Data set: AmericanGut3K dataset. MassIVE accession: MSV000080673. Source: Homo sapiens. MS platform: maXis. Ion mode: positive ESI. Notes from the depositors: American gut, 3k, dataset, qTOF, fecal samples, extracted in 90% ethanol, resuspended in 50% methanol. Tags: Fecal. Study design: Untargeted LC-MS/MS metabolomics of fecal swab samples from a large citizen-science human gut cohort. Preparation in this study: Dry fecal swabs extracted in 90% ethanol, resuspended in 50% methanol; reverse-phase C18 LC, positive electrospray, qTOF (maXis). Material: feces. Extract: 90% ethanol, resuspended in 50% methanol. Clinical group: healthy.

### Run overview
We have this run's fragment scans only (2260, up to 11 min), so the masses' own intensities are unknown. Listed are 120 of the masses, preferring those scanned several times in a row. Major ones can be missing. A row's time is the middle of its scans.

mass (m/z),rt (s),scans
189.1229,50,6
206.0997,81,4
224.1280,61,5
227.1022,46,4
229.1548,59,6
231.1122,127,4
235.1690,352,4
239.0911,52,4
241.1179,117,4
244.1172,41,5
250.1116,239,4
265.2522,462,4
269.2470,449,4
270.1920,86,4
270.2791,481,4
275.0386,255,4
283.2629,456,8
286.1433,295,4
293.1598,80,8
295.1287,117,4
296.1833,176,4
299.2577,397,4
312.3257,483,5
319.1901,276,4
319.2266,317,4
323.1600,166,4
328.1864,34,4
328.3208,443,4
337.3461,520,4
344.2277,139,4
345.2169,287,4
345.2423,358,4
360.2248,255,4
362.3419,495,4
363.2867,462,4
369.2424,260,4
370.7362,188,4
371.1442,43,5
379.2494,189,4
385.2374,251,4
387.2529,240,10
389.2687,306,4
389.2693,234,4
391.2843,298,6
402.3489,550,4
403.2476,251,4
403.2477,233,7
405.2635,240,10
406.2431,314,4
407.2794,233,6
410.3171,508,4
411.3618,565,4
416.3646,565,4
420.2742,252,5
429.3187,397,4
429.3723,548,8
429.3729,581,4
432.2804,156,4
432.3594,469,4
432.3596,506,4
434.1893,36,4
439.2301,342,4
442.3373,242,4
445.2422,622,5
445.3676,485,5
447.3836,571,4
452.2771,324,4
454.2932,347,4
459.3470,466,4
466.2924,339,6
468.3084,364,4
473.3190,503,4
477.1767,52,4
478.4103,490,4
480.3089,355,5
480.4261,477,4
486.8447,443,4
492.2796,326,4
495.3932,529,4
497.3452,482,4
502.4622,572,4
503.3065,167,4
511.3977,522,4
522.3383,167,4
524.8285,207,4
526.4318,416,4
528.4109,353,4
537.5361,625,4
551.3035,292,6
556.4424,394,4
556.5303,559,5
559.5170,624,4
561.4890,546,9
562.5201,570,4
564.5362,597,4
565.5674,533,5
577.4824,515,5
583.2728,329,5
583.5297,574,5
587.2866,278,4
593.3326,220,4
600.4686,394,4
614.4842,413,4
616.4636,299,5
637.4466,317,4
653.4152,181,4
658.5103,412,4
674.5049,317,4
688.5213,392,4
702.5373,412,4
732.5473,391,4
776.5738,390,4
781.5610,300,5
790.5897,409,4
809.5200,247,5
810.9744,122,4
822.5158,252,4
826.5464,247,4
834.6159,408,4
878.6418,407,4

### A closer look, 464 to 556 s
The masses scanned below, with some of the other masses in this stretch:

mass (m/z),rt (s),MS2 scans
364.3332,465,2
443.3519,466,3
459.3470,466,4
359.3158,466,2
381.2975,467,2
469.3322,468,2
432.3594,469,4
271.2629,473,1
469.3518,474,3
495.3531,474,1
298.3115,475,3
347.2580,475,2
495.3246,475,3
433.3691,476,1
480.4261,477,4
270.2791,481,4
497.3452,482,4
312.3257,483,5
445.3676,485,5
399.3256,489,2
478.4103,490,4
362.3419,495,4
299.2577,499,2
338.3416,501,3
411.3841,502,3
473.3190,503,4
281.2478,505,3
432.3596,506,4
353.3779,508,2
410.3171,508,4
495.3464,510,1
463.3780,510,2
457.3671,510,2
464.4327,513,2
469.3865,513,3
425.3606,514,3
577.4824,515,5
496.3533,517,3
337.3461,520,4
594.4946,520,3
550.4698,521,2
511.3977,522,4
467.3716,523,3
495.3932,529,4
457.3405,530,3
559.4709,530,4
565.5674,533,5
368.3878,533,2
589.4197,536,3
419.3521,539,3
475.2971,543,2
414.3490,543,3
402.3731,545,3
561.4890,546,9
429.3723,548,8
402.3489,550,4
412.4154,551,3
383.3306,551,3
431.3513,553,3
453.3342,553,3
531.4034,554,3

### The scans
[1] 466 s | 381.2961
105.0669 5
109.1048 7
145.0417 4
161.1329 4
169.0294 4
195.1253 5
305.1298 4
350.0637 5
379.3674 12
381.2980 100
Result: Composition C21H42NaO4+; not identified further. This ion alone may not settle the call.

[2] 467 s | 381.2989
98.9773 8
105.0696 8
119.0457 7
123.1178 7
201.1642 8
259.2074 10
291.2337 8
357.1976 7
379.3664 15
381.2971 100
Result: Ion formula probably C23H41O4+. This scan alone may not settle the call.

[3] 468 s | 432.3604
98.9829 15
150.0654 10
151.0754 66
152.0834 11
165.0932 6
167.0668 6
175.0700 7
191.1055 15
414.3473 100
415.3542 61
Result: Ion formula probably C26H46N3O2+. This scan alone may not settle the call. Confidence 0.72.
Fragment ions:
  150.0654 = C7H8N3O+
  151.0754 = C9H11O2+
  152.0834 = C9H12O2+•
  191.1055 = C12H15O2+
  414.3473 = C26H44N3O+ loss of H2O
  415.3542 = C26H45N3O+•

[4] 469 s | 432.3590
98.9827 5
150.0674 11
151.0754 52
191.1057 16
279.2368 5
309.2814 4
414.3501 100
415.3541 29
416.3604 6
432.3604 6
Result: Ion formula probably C26H46N3O2+. This scan alone may not settle the call.

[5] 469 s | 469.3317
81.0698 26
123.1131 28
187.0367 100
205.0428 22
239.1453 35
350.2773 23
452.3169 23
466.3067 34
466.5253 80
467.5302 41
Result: Ion formula probably C30H45O4+. This scan alone may not settle the call.

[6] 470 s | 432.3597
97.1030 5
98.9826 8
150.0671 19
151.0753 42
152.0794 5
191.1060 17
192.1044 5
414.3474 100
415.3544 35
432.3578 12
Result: Ion formula probably C26H46N3O2+. This scan alone may not settle the call. Confidence 0.72.
Fragment ions:
  150.0671 = C9H10O2+•
  151.0753 = C9H11O2+
  191.1060 = C12H15O2+
  414.3474 = C26H44N3O+ loss of H2O
  415.3544 = C26H45N3O+•
  432.3578 = precursor

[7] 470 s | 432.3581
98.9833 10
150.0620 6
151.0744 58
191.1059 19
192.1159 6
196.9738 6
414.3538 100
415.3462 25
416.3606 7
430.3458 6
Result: Ion formula probably C26H46N3O2+. This scan alone may not settle the call.

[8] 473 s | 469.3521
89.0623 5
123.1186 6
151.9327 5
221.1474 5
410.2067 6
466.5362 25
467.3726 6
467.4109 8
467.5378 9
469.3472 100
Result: No confident match or formula.

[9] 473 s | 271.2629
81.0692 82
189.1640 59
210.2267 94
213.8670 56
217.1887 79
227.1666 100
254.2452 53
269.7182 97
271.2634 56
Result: Ion formula probably C17H35O2+.

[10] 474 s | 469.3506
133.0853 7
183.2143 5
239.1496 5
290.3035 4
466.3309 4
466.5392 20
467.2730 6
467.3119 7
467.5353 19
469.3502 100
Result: Ion formula probably C27H49O6+. This scan alone may not settle the call.

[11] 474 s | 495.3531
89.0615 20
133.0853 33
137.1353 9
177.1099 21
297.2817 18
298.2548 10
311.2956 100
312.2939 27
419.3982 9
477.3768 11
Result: Ion formula probably C24H52N2O6P+. This scan alone may not settle the call.

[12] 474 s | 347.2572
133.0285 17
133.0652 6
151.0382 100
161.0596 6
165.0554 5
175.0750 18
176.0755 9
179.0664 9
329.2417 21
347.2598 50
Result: Tentative formulas, best first: C22H35O3+, score 0.84. If C22H35O3+: assigned product ions: 175.0750 C11H11O2+, 161.0596 C10H9O2+, 151.0382 C8H7O3+, 133.0652 C9H9O+, 133.0285 C8H5O2+.

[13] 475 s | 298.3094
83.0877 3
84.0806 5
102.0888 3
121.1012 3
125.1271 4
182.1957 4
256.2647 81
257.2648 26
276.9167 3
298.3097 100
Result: Composition C19H40NO+; not identified further. This scan alone may not settle the call.

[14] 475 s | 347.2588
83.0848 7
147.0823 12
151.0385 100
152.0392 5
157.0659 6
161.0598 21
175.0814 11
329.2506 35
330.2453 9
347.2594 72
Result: Fragments with one fitting formula: 83.0848 C6H11+.

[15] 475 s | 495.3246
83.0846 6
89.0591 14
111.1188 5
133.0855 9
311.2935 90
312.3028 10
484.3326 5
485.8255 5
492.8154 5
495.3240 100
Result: Fragments with one fitting formula: 89.0591 C4H9O2+, 83.0846 C6H11+.

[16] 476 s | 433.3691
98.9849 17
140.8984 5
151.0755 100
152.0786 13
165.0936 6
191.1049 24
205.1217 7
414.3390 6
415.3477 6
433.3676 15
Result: Ion C28H49O3+, likely [M+H]+ of C28H48O3; structure open. This scan alone may not settle the call. Confidence 0.70.
Fragment ions:
  151.0755 = C9H11O2+
  205.1217 = C13H17O2+
  433.3676 = precursor

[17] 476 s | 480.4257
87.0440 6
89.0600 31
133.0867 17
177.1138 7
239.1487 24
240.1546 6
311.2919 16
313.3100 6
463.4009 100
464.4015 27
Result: Ion formula probably C26H58NO6+. This scan alone may not settle the call.

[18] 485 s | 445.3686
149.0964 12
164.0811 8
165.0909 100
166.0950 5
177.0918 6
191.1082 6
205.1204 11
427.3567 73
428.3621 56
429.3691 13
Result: Composition C29H49O3+; not identified further. Confidence 1.00. Class: Prenol lipids.
Fragment ions:
  149.0964 = C10H13O+
  165.0909 = C10H13O2+
  427.3567 = C29H47O2+ loss of H2O
  428.3621 = C29H48O2+•

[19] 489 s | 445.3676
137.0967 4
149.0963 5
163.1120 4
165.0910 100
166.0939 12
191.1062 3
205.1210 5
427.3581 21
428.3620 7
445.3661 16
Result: Composition C29H49O3+; not identified further. Confidence 1.00.
Fragment ions:
  149.0963 = C10H13O+
  165.0910 = C10H13O2+
  205.1210 = C13H17O2+
  427.3581 = C29H47O2+ loss of H2O
  445.3661 = precursor

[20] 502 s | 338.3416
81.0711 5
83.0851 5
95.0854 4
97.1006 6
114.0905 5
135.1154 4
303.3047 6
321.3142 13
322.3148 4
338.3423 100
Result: Ion C22H44NO+, likely [M+H]+ of C22H43NO; structure open. Confidence 0.95.
Fragment ions:
  83.0851 = C6H11+
  95.0854 = C7H11+
  97.1006 = C7H13+
  114.0905 = C6H12NO+
  303.3047 = C22H39+ loss of H2O + NH3
  321.3142 = C22H41O+ loss of NH3
  338.3423 = precursor

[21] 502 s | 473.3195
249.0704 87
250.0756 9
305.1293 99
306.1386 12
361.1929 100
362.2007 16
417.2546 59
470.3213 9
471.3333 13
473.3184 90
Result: Ion C29H46O3P+, likely [M+H]+ of C29H45O3P; structure open. Confidence 0.90.
Candidates for C29H45O3P [M+H]+, with the chance of each:
  CC(C)(C)c1ccc(OP(C)(=O)Oc2ccc(C(C)(C)C)cc2C(C)(C)C)c(C(C)(C)C)c1 25%
  bis(2,4-ditert-butylphenyl) methyl phosphite, COP(Oc1ccc(C(C)(C)C)cc1C(C)(C)C)Oc1ccc(C(C)(C)C)cc1C(C)(C)C 14%
  Cc1cc(C(C)(C)C)c(OP(O)Oc2ccc(C(C)(C)C)cc2C(C)(C)C)c(C(C)(C)C)c1 11%
  not listed 50%
Fragment ions:
  305.1293 = C17H22O3P+ loss of C12H24
  306.1386 = C17H23O3P+•
  361.1929 = C21H30O3P+ loss of C8H16
  362.2007 = C21H31O3P+•
  417.2546 = C25H38O3P+ loss of C4H8
  473.3184 = precursor

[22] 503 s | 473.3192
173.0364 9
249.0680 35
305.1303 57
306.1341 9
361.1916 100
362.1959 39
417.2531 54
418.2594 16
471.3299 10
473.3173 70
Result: Ion C29H46O3P+, likely [M+H]+ of C29H45O3P; structure open. Confidence 0.92. Class: Benzene and substituted derivatives.
Candidates for C29H45O3P [M+H]+, with the chance of each:
  CC(C)(C)c1ccc(OP(C)(=O)Oc2ccc(C(C)(C)C)cc2C(C)(C)C)c(C(C)(C)C)c1 25%
  bis(2,4-ditert-butylphenyl) methyl phosphite, COP(Oc1ccc(C(C)(C)C)cc1C(C)(C)C)Oc1ccc(C(C)(C)C)cc1C(C)(C)C 14%
  Cc1cc(C(C)(C)C)c(OP(O)Oc2ccc(C(C)(C)C)cc2C(C)(C)C)c(C(C)(C)C)c1 11%
  not listed 50%
Fragment ions:
  173.0364 = C7H10O3P+
  249.0680 = C13H14O3P+
  305.1303 = C17H22O3P+ loss of C12H24
  361.1916 = C21H30O3P+ loss of C8H16
  417.2531 = C25H38O3P+ loss of C4H8
  473.3173 = precursor

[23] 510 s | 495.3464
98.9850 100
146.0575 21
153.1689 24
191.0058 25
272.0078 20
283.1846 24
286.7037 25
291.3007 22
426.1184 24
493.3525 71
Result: No confident match or formula.

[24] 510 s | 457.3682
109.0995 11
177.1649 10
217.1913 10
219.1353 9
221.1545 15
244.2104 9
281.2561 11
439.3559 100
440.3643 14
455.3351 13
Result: Composition C30H49O3+; not identified further. Confidence 0.98.
Candidates for C30H48O3 [M+H]+, with the chance of each:
  Polpunonic acid, CC1C(=O)CCC2C1(C)CCC1C2(C)CCC2(C)C3CC(C)(C(=O)O)CCC3(C)CCC12C 10%
  Bryonolic acid, CC1(C(=O)O)CCC2(C)CCC3(C)C4=C(CCC3(C)C2C1)C1(C)CCC(O)C(C)(C)C1CC4 7%
  Masticadienolic acid, CC(=CCCC(C)C1CCC2(C)C3=CCC4C(C)(C)C(O)CCC4(C)C3CCC12C)C(=O)O 5%
  not listed 78%
Fragment ions:
  439.3559 = C30H47O2+ loss of H2O
  440.3643 = C30H48O2+•

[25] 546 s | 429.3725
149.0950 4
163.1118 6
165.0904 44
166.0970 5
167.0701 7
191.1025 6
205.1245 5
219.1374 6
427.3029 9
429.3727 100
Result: Composition C29H49O2+; not identified further. Confidence 0.99.
Fragment ions:
  149.0950 = C10H13O+
  163.1118 = C11H15O+
  165.0904 = C10H13O2+
  219.1374 = C14H19O2+
  429.3727 = precursor

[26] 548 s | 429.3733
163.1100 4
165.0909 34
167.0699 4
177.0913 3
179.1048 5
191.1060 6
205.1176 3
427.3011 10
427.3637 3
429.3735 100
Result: Composition C29H49O2+; not identified further. Confidence 0.95.
Fragment ions:
  165.0909 = C10H13O2+
  177.0913 = C11H13O2+
  191.1060 = C12H15O2+
  429.3735 = precursor

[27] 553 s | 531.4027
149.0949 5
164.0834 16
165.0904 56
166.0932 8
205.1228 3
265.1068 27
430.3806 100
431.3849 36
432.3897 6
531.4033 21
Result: [M+H]+ of C33H54O5: vitamin e succinate, Cc1c(C)c2c(c(C)c1OC(=O)CCC(=O)O)CCC(C)(CCCC(C)CCCC(C)CCCC(C)C)O2, or an isomer much like it. Confidence 0.92. Class: Prenol lipids.
Fragment ions:
  149.0949 = C10H13O+
  164.0834 = C10H12O2+•
  165.0904 = C10H13O2+
  265.1068 = C14H17O5+
  430.3806 = C29H50O2+•
  531.4033 = precursor

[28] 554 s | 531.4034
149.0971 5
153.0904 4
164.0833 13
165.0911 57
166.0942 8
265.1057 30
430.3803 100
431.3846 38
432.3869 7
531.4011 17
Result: [M+H]+ of C33H54O5: vitamin e succinate, Cc1c(C)c2c(c(C)c1OC(=O)CCC(=O)O)CCC(C)(CCCC(C)CCCC(C)CCCC(C)C)O2, or an isomer much like it. Confidence 0.92. Class: Prenol lipids.
Fragment ions:
  164.0833 = C10H12O2+•
  165.0911 = C10H13O2+
  265.1057 = C14H17O5+
  430.3803 = C29H50O2+•
  531.4011 = precursor

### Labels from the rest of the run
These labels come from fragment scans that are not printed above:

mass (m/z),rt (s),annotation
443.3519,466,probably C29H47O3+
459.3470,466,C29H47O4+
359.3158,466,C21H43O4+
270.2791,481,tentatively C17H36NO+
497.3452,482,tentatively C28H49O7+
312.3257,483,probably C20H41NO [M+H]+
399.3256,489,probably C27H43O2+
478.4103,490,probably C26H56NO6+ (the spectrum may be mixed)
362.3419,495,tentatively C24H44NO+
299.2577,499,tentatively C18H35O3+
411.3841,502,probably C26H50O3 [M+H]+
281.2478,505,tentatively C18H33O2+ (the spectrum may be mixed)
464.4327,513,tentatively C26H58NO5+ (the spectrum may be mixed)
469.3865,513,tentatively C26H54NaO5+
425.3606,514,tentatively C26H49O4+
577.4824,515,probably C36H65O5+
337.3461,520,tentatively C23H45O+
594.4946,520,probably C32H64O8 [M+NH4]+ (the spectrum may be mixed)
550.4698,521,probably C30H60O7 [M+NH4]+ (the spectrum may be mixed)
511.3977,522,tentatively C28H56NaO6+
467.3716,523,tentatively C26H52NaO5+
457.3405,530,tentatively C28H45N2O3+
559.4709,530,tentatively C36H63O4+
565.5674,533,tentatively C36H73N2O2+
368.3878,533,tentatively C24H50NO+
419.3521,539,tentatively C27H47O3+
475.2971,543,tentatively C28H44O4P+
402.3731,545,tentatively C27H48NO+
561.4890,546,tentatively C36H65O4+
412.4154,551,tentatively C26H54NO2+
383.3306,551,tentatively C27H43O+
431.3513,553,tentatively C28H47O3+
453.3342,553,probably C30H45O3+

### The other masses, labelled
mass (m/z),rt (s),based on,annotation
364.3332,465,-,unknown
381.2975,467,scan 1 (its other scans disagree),probably C21H42NaO4+
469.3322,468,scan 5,tentatively C30H45O4+
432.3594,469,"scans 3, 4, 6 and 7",tentatively C26H46N3O2+
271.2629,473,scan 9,tentatively C17H35O2+
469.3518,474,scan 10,tentatively C27H49O6+
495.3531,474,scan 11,tentatively C24H52N2O6P+
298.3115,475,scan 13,probably C19H40NO+
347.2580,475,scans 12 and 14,unknown
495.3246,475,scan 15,unknown
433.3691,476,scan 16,probably C28H48O3 [M+H]+
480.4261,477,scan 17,tentatively C26H58NO6+
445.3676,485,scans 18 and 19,C29H49O3+
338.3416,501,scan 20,probably C22H43NO [M+H]+
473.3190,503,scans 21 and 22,probably C29H45O3P [M+H]+
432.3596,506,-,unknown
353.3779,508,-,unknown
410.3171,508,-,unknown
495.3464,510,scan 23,unknown
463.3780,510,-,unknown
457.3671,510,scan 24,C30H49O3+
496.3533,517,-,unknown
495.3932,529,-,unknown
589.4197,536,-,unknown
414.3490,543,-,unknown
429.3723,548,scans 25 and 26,C29H49O2+
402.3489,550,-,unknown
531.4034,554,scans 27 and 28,"vitamin e succinate or an isomer, C33H54O5 [M+H]+"